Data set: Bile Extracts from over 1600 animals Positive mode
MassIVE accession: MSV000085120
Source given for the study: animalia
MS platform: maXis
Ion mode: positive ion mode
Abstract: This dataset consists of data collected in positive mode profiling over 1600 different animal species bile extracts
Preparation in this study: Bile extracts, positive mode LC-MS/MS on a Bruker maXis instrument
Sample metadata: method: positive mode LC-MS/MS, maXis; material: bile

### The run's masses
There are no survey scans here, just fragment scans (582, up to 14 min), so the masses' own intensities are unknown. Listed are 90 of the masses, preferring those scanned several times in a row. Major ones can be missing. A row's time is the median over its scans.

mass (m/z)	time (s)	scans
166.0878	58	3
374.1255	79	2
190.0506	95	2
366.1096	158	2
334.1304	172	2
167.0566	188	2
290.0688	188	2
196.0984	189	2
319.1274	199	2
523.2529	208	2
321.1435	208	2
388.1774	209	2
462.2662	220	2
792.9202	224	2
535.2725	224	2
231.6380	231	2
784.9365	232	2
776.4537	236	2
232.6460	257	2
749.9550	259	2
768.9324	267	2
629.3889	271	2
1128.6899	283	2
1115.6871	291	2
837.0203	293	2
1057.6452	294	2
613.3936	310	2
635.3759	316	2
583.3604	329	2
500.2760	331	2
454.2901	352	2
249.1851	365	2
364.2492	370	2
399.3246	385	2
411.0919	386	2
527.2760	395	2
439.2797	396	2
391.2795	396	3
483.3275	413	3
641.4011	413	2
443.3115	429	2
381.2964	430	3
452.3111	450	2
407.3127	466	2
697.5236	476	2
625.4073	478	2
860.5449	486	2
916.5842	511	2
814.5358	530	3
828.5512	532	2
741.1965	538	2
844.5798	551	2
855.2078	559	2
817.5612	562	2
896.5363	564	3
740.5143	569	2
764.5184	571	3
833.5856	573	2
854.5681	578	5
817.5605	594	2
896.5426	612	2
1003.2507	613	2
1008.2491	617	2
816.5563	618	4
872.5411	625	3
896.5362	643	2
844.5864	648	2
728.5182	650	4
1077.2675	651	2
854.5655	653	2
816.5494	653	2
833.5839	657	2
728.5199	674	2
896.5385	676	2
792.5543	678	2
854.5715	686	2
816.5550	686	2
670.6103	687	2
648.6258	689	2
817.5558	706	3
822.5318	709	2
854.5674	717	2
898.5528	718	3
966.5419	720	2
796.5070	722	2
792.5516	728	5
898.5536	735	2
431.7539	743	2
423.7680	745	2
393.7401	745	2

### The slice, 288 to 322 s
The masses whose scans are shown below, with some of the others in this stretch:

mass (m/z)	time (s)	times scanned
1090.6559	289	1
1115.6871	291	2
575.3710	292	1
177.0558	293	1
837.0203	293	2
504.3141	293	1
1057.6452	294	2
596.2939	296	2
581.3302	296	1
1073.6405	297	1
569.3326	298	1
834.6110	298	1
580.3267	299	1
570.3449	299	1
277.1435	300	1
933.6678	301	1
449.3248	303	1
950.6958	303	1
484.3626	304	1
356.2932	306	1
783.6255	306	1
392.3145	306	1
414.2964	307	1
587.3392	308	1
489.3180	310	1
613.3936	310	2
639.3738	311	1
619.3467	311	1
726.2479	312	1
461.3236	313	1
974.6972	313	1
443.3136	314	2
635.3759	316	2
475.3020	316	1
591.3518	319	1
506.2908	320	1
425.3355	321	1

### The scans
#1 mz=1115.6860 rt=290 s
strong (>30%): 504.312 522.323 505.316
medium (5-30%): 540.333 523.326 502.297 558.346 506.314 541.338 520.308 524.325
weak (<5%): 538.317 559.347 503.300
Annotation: Ion formula C58H103N2O14S2+; adduct and structure open.

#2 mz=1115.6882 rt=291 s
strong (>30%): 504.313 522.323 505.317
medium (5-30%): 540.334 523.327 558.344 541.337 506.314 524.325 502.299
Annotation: Ion formula C58H103N2O14S2+; adduct and structure open. Much of the strong signal is not assigned to this ion.

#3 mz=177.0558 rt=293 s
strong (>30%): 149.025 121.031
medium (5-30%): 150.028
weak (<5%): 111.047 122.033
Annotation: Ion formula C10H9O3+; adduct and structure open. A better scan would help confirm this. (p = 0.94).
Ranked candidates for C10H10O4 [M+H-H2O]+:
- 0.29 Monoethyl phthalate, CCOC(=O)c1ccccc1C(=O)O
- 0.71 other
Peak assignments:
- 149.025 = C8H5O3+ loss of C2H4

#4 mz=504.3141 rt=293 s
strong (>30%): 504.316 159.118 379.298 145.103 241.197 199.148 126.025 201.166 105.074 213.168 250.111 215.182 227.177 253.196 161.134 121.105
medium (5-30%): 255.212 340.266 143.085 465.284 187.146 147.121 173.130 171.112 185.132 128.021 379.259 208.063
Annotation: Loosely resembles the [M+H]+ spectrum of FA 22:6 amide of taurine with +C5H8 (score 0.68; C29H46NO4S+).

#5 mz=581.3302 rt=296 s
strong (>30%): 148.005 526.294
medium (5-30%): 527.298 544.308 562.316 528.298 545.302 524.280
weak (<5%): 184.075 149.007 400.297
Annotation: Likely formula C29H51NO7S ([M+Na]+, ion C29H51NNaO7S+). (p = 0.88) Likely class: Steroids and steroid derivatives. What was isolated is the M+1 isotope of that ion.

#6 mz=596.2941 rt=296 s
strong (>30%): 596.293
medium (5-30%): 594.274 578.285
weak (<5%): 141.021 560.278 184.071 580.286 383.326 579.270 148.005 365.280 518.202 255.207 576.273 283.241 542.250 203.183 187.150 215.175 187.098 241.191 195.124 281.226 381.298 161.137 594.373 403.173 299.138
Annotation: Ranked ion formulas (unconfirmed): C30H43N3NaO8+, score 0.19. Neutral losses: NH3 to 579.270, H2O to 578.285, 2 H2O to 560.278.

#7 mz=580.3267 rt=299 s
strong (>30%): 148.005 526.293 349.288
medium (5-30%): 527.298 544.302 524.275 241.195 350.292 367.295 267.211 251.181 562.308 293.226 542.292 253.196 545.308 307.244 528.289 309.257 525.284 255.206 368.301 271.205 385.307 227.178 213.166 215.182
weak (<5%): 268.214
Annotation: Likely formula C29H51NO7S ([M+Na]+, ion C29H51NNaO7S+). (p = 0.86).
Ranked candidates for C29H51NO7S [M+Na]+:
- 0.18 CC(CCCC(C)C1CCC2C3C(O)CC4CC(O)CCC4(C)C3CC(O)C12C)C(=O)NCCS(=O)(=O)O
- 0.06 COC1CC2CCC(C(O)CC3CC(O)CCC32C)C2CCC(C(C)CCC(=O)NCCS(=O)(=O)O)C12C
- 0.03 CC(CCC(O)C(C)C(=O)NCCS(=O)(=O)O)C1CCC2C3C(O)CC4CC(O)CCC4(C)C3CCC12C (in silico)
- 0.73 other
Peak assignments:
- 367.295 = C24H40NaO+

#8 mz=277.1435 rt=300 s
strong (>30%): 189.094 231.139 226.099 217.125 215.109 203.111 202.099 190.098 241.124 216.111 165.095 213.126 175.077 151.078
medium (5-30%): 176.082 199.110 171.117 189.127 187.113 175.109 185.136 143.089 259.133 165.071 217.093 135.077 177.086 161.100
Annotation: Ion formula C16H21O4+; adduct and structure open. (p = 1.00).
Ranked candidates for C16H20O4 [M+H]+:
- 0.15 CC(=CCC1=C(C)C(=O)C(C)=C(C)C1=O)CCC(=O)O
- 0.09 CC1=C(C)C(=O)C(CCC2(C)CCC(=O)O2)=C(C)C1=O
- 0.04 C=CCC1=C(C)C(=O)C(C(C)(C)CC(=O)O)=C(C)C1=O
- 0.72 other
Peak assignments:
- 259.133 = C16H19O3+ loss of H2O
- 241.124 = C16H17O2+ loss of 2 H2O
- 231.139 = C15H19O2+ loss of CH2O2
- 217.125 = C14H17O2+ loss of C2H4O2
- 215.109 = C14H15O2+ loss of C2H6O2
- 213.126 = C15H17O+ loss of CH2O2 + H2O
- 199.110 = C14H15O+ loss of C2H6O3
- 189.127 = C13H17O+ loss of C3H4O3
- 187.113 = C13H15O+ loss of C3H6O3
- 175.077 = C11H11O2+ loss of C5H10O2
- 171.117 = C13H15+ loss of C3H6O4
- 165.071 = C13H9+

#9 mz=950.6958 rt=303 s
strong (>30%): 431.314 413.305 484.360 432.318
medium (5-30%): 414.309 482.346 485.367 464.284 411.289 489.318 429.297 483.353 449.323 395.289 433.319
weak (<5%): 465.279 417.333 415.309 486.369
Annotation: [2M+NH4]+ of C27H46O6; a weak lead is CC(CCC(O)C(C)C(=O)O)C1CCC2C3C(O)CC4CC(O)CCC4(C)C3CC(O)C12C or something close to it. This ion alone may not settle the call. (p = 0.53).
Peak assignments:
- 485.367 = C31H49O4+
- 465.279 = C33H37O2+
- 431.314 = C27H43O4+
- 429.297 = C27H41O4+
- 417.333 = C27H45O3+
- 413.305 = C27H41O3+
- 411.289 = C27H39O3+

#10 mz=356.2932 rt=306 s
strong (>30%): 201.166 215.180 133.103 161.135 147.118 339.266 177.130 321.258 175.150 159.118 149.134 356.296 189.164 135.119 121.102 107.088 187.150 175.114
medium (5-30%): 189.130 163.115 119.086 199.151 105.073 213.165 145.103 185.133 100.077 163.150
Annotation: Ion formula probably C24H38NO+. (p = 0.69).
Ranked candidates for C24H41NO3 [M+H-2H2O]+:
- 0.23 CC(CCC(N)=O)C1CCC2C3C(O)CC4CC(O)CCC4(C)C3CCC12C
- 0.07 CC(CCC(N)=O)C1CCC2C3CC(O)C4CC(O)CCC4(C)C3CCC12C (in silico)
- 0.70 other
Peak assignments:
- 356.296 = C24H38NO+ (precursor)
- 339.266 = C24H35O+ loss of NH3
- 321.258 = C24H33+ loss of H2O + NH3
- 215.180 = C16H23+ loss of C8H15NO
- 213.165 = C16H21+ loss of C8H17NO
- 201.166 = C15H21+ loss of C9H17NO
- 189.164 = C14H21+ loss of C10H17NO
- 187.150 = C14H19+ loss of C10H19NO
- 185.133 = C14H17+ loss of C10H21NO
- 177.130 = C12H17O+ loss of C12H21N
- 175.150 = C13H19+ loss of C11H19NO
- 163.150 = C12H19+ loss of C12H19NO
- 161.135 = C12H17+ loss of C12H21NO
- 159.118 = C12H15+ loss of C12H23NO
- 149.134 = C11H17+
- 147.118 = C11H15+
- 145.103 = C11H13+
- 133.103 = C10H13+
- 121.102 = C9H13+
- 119.086 = C9H11+
- 100.077 = C5H10NO+

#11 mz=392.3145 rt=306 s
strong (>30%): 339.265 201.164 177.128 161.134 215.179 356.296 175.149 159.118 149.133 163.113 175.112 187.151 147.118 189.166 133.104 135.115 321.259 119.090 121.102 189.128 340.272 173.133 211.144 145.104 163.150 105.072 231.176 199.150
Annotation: Likely formula C24H41NO3 ([M+H]+, ion C24H42NO3+). (p = 0.96). Likely class: Steroids and steroid derivatives.
Ranked candidates for C24H41NO3 [M+H]+:
- 0.23 CC(CCC(N)=O)C1CCC2C3C(O)CC4CC(O)CCC4(C)C3CCC12C
- 0.08 CC(CCC(N)=O)C1CCC2C3CC(O)C4CC(O)CCC4(C)C3CCC12C (in silico)
- 0.69 other
Peak assignments:
- 356.296 = C24H38NO+ loss of 2 H2O
- 321.259 = C24H33+
- 231.176 = C16H23O+ loss of C8H19NO2
- 215.179 = C16H23+ loss of C8H19NO3
- 201.164 = C15H21+ loss of C9H21NO3
- 199.150 = C15H19+
- 189.166 = C14H21+
- 189.128 = C13H17O+
- 187.151 = C14H19+
- 177.128 = C12H17O+
- 175.149 = C13H19+
- 175.112 = C12H15O+
- 173.133 = C13H17+
- 163.150 = C12H19+
- 163.113 = C11H15O+
- 161.134 = C12H17+
- 159.118 = C12H15+
- 149.133 = C11H17+
- 147.118 = C11H15+
- 121.102 = C9H13+

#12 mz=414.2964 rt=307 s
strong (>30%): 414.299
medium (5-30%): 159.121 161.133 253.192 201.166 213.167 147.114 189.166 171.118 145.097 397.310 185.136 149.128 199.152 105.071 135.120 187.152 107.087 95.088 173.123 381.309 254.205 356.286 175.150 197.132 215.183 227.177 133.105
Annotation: Appears at about the same time as scan 11, and together they fit one molecule, C24H41NO3, as [M+H]+ there and [M+Na]+ here. Without that clue: Ion formula C26H40NO3+; adduct and structure open. A better scan would help confirm this.

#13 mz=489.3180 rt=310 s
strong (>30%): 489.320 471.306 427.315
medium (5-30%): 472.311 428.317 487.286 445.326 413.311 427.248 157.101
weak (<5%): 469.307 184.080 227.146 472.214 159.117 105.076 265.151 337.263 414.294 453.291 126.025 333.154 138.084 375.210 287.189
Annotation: Likely formula C27H46O6 ([M+Na]+, ion C27H46NaO6+). (p = 0.90).
Ranked candidates for C27H46O6 [M+Na]+:
- 0.07 CC(CCC(O)C(C)C(=O)O)C1CCC2C3C(O)CC4CC(O)CCC4(C)C3CC(O)C12C
- 0.05 CC(CCCC(C)(O)C(=O)O)C1CCC2C3C(O)CC4CC(O)CCC4(C)C3CC(O)C12C
- 0.88 other
Peak assignments:
- 489.320 = C27H46NaO6+ (precursor)
- 471.306 = C27H44NaO5+ loss of H2O
- 445.326 = C26H46NaO4+ loss of CO2
- 427.315 = C26H44NaO3+ loss of CH2O3
- 337.263 = C17H37O6+ loss of C10H9Na
- 287.189 = C15H27O5+
- 227.146 = C16H19O+
- 159.117 = C12H15+

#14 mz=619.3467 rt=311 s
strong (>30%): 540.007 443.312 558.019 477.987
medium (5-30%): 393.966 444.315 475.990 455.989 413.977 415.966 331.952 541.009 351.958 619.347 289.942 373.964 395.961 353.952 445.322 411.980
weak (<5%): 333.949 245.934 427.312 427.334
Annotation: Ion formula probably C32H52NaO10+. This ion alone may not settle the call. Much of the strong signal is not assigned to this ion.

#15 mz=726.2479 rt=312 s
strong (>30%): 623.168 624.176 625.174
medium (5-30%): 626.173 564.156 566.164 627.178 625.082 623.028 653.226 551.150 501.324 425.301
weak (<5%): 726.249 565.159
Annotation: Ranked ion formulas (unconfirmed): C29H44NO20+, score 0.17.

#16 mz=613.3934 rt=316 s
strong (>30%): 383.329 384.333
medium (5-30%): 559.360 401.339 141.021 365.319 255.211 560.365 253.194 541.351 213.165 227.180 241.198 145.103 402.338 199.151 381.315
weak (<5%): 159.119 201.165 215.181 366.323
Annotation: [M+H]+ of C33H56O10; a weak lead is cholestane-3,7,12,25-tetrol-3-glucuronide, CC(CCCC(C)(C)O)C1CCC2C3C(O)CC4CC(OC5OC(C(=O)O)C(O)C(O)C5O)CCC4(C)C3CC(O)C12C or something close to it. (p = 0.51). Likely class: Steroids and steroid derivatives.
Ranked candidates for C33H56O10 [M+H]+:
- 0.19 cholestane-3,7,12,25-tetrol-3-glucuronide, CC(CCCC(C)(C)O)C1CCC2C3C(O)CC4CC(OC5OC(C(=O)O)C(O)C(O)C5O)CCC4(C)C3CC(O)C12C
- 0.81 other
Peak assignments:
- 559.360 = C33H51O7+ loss of 3 H2O
- 541.351 = C33H49O6+
- 401.339 = C27H45O2+
- 383.329 = C27H43O+
- 255.211 = C19H27+
- 253.194 = C19H25+
- 241.198 = C18H25+
- 227.180 = C17H23+
- 215.181 = C16H23+
- 213.165 = C16H21+
- 201.165 = C15H21+
- 159.119 = C12H15+
- 145.103 = C11H13+

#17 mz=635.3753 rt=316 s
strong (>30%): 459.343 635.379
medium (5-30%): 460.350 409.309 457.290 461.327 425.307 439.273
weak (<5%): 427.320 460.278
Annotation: Likely formula C33H56O10 ([M+Na]+, ion C33H56NaO10+). (p = 0.87). Likely class: Steroids and steroid derivatives. A better scan would help confirm this.
Ranked candidates for C33H56O10 [M+Na]+:
- 0.14 cholestane-3,7,12,25-tetrol-3-glucuronide, CC(CCCC(C)(C)O)C1CCC2C3C(O)CC4CC(OC5OC(C(=O)O)C(O)C(O)C5O)CCC4(C)C3CC(O)C12C
- 0.03 CC(C)CC(CC(C)C1CCC2C3C(O)CC4CC(O)CCC4(C)C3CC(O)C12C)OC1OC(C(=O)O)C(O)C(O)C1O
- 0.83 other
Peak assignments:
- 635.379 = C33H56NaO10+ (precursor)
- 459.343 = C27H48NaO4+ loss of C6H8O6
- 457.290 = C26H42NaO5+ loss of C7H14O5
- 439.273 = C24H39O7+ loss of C9H17NaO3
- 425.307 = C26H42NaO3+
- 409.309 = C26H42NaO2+

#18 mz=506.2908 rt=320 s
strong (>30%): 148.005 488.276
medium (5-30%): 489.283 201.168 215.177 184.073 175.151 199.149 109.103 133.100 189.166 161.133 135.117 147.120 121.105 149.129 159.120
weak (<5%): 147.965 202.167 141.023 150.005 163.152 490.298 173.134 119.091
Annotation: Likely formula C26H45NO5S ([M+Na]+, ion C26H45NNaO5S+). (p = 0.98).
Ranked candidates for C26H45NO5S [M+Na]+:
- 0.10 CC(CCC(=O)NCCS(=O)(=O)O)C1CCC2C3C(O)CC4CCCCC4(C)C3CCC12C
- 0.04 Taurolithocholic acid, CC(CCC(=O)NCCS(=O)(=O)O)C1CCC2C3CCC4CC(O)CCC4(C)C3CCC12C
- 0.86 other
Peak assignments:
- 488.276 = C26H43NNaO4S+ loss of H2O
- 201.168 = C12H25S+
- 199.149 = C15H19+
- 175.151 = C10H23S+
- 161.133 = C12H17+
- 159.120 = C9H19S+
- 147.120 = C8H19S+
- 141.023 = C3H9O4S+
- 119.091 = C6H15S+
- 109.103 = C8H13+

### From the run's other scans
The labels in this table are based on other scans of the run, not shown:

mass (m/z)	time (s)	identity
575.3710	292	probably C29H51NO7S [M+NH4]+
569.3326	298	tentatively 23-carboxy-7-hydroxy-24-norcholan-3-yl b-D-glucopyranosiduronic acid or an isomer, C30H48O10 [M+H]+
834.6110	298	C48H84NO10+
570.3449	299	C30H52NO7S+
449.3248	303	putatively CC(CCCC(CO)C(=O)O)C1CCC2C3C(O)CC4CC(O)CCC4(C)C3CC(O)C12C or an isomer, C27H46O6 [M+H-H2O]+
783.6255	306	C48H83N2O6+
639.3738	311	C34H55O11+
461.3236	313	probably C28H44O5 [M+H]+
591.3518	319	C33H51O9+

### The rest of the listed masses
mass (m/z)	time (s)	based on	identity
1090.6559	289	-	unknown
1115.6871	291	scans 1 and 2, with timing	probably [2M+H]+ of the molecule that gives 575.3710 (C29H51NO7S)
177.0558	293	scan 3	probably C10H9O3+
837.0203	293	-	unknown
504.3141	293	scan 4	unknown
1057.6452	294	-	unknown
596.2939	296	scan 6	unknown
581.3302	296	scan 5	perhaps an isotope peak of C29H51NNaO7S+
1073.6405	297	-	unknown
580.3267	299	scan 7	probably C29H51NO7S [M+Na]+
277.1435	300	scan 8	C16H21O4+
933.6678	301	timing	probably [2M+H]+ of the molecule that gives 449.3248 (C27H46O6)
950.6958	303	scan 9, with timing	tentatively CC(CCC(O)C(C)C(=O)O)C1CCC2C3C(O)CC4CC(O)CCC4(C)C3CC(O)C12C or an isomer, C27H46O6 [2M+NH4]+, though it may just be [2M+NH4]+ of the molecule that gives 449.3248 (C27H46O6)
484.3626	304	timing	probably [M+NH4]+ of the molecule that gives 449.3248 (C27H46O6)
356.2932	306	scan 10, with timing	probably [M+H-2H2O]+ of the molecule that gives 392.3145 (C24H41NO3)
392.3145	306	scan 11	probably C24H41NO3 [M+H]+
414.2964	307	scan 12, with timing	probably C26H40NO3+, though it may just be [M+Na]+ of the molecule that gives 392.3145 (C24H41NO3)
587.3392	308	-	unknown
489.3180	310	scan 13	probably C27H46O6 [M+Na]+
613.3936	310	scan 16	tentatively cholestane-3,7,12,25-tetrol-3-glucuronide or an isomer, C33H56O10 [M+H]+
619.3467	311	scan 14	tentatively C32H52NaO10+ (the spectrum may be mixed)
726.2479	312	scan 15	unknown
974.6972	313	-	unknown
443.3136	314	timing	probably [M+H-H2O]+ of the molecule that gives 461.3236 (C28H44O5)
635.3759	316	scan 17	probably C33H56O10 [M+Na]+
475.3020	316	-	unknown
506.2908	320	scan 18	probably C26H45NO5S [M+Na]+
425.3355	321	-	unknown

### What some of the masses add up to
- At 292 s, 2 masses probably come from one molecule, C29H51NO7S: 575.3710 [M+NH4]+ and 1115.6871 [2M+H]+.
- At 303 s, 3 masses probably come from one molecule, putatively CC(CCCC(CO)C(=O)O)C1CCC2C3C(O)CC4CC(O)CCC4(C)C3CC(O)C12C or an isomer (C27H46O6): 449.3248 [M+H-H2O]+, 484.3626 [M+NH4]+ and 933.6678 [2M+H]+.
- At 306 s, 2 masses probably come from one molecule, C24H41NO3: 392.3145 [M+H]+ and 356.2932 [M+H-2H2O]+.
- At 313 s, 2 masses probably come from one molecule, C28H44O5: 461.3236 [M+H]+ and 443.3136 [M+H-H2O]+.